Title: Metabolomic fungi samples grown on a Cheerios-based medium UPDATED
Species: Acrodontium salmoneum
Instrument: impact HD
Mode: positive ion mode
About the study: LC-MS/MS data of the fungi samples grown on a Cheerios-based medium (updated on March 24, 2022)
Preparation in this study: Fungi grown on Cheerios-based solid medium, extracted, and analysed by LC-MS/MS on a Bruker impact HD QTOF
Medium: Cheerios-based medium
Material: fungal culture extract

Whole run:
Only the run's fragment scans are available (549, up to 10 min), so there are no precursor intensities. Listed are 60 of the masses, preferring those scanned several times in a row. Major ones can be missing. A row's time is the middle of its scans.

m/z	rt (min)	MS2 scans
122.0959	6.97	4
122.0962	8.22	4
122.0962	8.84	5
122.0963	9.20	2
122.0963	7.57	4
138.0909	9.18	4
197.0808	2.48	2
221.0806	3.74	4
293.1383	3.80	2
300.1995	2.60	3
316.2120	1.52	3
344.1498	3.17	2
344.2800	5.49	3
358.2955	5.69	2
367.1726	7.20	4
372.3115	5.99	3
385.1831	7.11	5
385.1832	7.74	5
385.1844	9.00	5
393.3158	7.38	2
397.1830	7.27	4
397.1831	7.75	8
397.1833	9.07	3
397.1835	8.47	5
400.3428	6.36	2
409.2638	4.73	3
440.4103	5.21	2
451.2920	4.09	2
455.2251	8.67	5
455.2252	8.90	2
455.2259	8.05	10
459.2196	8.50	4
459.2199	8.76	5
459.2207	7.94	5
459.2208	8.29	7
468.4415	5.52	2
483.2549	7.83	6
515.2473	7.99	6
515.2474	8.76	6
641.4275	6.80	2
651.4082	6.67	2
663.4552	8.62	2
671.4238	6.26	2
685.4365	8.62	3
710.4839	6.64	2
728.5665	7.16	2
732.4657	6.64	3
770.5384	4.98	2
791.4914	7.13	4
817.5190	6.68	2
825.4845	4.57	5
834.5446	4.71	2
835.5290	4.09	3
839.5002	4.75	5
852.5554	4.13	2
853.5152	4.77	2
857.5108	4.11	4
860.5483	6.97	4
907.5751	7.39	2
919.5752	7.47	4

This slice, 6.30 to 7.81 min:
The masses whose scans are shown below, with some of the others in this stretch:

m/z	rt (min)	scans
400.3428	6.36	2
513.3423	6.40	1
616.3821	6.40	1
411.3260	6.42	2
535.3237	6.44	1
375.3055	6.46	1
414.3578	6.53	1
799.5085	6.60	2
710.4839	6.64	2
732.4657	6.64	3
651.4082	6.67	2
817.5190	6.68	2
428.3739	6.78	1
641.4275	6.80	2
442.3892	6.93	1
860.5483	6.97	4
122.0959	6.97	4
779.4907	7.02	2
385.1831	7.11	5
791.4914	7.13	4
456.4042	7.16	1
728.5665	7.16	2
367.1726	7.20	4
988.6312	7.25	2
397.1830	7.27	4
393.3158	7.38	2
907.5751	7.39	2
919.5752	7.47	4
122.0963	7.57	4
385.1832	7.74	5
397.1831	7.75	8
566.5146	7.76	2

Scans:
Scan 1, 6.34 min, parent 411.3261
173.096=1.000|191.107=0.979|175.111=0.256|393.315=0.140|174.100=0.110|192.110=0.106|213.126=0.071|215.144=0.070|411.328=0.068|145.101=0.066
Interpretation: Ion formula C28H43O2+; adduct and structure open. Estimated probability 1.00. Likely class: Steroids and steroid derivatives.
Assigned peaks:
- 411.328: C28H43O2+ (precursor)
- 393.315: C28H41O+ (loss of H2O)
- 213.126: C15H17O+ (loss of C13H26O)
- 191.107: C12H15O2+
- 175.111: C12H15O+
- 173.096: C12H13O+
- 145.101: C11H13+

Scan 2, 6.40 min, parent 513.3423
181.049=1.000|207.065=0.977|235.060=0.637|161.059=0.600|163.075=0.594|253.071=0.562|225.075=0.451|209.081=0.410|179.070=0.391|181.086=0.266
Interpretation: C28H49O8+; most likely C28H48O8 as [M+H]+. No structure assigned. Estimated probability 0.85.
Assigned peaks:
- 235.060: C12H11O5+
- 225.075: C11H13O5+
- 207.065: C11H11O4+
- 181.086: C10H13O3+
- 181.049: C9H9O4+
- 179.070: C10H11O3+
- 163.075: C10H11O2+
- 161.059: C10H9O2+

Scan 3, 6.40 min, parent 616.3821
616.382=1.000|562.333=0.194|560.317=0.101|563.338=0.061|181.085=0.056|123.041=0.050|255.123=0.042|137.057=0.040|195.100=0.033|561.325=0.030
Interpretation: Neutral losses: C4H8 to 560.317.

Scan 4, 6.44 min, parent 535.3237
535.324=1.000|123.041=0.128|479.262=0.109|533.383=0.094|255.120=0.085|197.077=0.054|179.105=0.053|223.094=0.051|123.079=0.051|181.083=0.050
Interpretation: Comes out with scan 2, and together they fit one molecule, C28H48O8, as [M+H]+ there and [M+Na]+ here. The ion is then C28H48NaO8+.
Assigned peaks:
- 535.324: C28H48NaO8+ (precursor)
- 255.120: C11H20NaO5+
- 223.094: C10H16NaO4+
- 197.077: C8H14NaO4+
- 181.083: C8H14NaO3+
- 179.105: C9H16NaO2+

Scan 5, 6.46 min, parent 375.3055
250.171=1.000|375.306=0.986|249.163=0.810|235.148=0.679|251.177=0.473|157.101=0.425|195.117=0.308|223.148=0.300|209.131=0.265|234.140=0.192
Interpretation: Formula candidates: C28H39+ 0.67. Under C28H39+: assigned product ions: 249.163 C19H21+, 235.148 C18H19+, 223.148 C17H19+, 195.117 C15H15+, 157.101 C12H13+.

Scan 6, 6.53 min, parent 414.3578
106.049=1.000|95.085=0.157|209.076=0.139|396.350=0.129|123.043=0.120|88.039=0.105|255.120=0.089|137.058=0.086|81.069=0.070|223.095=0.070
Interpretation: Ion formula C24H48NO4+; adduct and structure open. Estimated probability 1.00.
Assigned peaks:
- 106.049: C3H8NO3+
- 95.085: C7H11+
- 88.039: C3H6NO2+
- 81.069: C6H9+

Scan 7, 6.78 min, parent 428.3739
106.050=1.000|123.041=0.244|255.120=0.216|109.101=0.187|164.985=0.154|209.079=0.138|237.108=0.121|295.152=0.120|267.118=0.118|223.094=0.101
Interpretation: Ion formula C25H50NO4+; adduct and structure open.

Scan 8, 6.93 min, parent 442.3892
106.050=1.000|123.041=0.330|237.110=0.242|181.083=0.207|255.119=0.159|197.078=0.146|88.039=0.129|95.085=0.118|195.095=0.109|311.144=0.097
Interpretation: C26H52NO4+; most likely C26H51NO4 as [M+H]+. No structure assigned. Estimated probability 0.77. Likely class: Carboxylic acids and derivatives.
Assigned peaks:
- 106.050: C3H8NO3+
- 95.085: C7H11+
- 88.039: C3H6NO2+
Ranked candidates for C26H51NO4 [M+H]+:
- 0.11 Ser-C23:0, CCCCCCCCCCCCCCCCCCCCCCC(=O)NC(CO)C(=O)O (in silico)
- 0.89 none of these

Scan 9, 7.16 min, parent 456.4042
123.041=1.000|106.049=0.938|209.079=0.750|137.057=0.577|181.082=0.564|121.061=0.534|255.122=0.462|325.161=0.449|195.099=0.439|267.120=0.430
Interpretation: Best ion formula, uncertain: C27H54NO4+. Some main peaks are unassigned, so the spectrum may be mixed.

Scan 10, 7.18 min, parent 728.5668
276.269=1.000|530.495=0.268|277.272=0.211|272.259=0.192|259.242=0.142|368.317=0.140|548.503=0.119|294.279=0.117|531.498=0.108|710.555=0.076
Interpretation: Lipid HexCer 35:2;O3 (C41H77NO9, [M+H]+); chains and positions are not fixed. Estimated probability 0.95.
Assigned peaks:
- 710.555: C41H76NO8+ (loss of H2O)
- 548.503: C35H66NO3+ (loss of C6H12O6)
- 294.279: C19H36NO+
- 276.269: C19H34N+

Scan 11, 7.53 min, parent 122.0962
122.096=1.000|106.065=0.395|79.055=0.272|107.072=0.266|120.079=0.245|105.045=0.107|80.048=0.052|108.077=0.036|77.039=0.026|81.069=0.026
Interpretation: C8H12N+; most likely C8H11N as [M+H]+. No structure assigned. Estimated probability 0.99. Likely class: Pyridines and derivatives.
Assigned peaks:
- 122.096: C8H12N+ (precursor)
- 107.072: C7H9N+•
- 106.065: C7H8N+ (loss of CH4)
- 81.069: C6H9+ (loss of C2H3N)
- 79.055: C6H7+ (loss of C2H5N)
- 77.039: C6H5+ (loss of C2H7N)
Ranked candidates for C8H11N [M+H]+:
- 0.38 2,4,6-Trimethylpyridine, Cc1cc(C)nc(C)c1
- 0.04 2,3,6-trimethylpyridine, Cc1ccc(C)c(C)n1
- 0.58 none of these

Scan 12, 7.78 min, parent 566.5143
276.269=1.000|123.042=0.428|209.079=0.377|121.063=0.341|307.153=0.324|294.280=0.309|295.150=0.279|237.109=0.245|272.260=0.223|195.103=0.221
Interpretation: Best ion formula, uncertain: C35H68NO4+. Some main peaks are unassigned, so the spectrum may be mixed.

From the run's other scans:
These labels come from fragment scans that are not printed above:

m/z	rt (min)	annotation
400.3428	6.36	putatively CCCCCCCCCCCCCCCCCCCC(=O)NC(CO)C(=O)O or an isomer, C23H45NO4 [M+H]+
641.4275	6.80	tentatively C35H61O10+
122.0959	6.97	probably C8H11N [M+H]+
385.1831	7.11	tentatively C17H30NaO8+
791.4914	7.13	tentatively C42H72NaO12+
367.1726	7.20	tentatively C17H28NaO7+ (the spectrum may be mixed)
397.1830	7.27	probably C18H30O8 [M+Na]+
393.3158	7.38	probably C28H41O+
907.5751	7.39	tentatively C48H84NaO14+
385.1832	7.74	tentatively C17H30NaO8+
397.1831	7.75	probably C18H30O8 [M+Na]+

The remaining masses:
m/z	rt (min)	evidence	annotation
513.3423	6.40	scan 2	probably C28H48O8 [M+H]+
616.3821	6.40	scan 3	not assigned
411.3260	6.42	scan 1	C28H43O2+
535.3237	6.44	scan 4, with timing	probably [M+Na]+ of the molecule that gives 513.3423 (C28H48O8)
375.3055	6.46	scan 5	not assigned
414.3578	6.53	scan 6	C24H48NO4+
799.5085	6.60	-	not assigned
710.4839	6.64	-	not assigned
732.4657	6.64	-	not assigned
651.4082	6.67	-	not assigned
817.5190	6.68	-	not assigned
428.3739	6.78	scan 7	probably C25H50NO4+
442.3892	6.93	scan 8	probably C26H51NO4 [M+H]+
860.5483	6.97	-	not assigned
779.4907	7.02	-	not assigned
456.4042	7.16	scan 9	tentatively C27H54NO4+ (the spectrum may be mixed)
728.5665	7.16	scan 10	HexCer 35:2;O3, C41H77NO9 [M+H]+
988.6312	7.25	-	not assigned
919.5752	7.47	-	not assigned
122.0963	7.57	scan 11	probably C8H11N [M+H]+
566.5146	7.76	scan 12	tentatively C35H68NO4+ (the spectrum may be mixed)

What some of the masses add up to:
- At 6.40 min, 2 masses probably come from one molecule, C28H48O8: 513.3423 [M+H]+ and 535.3237 [M+Na]+.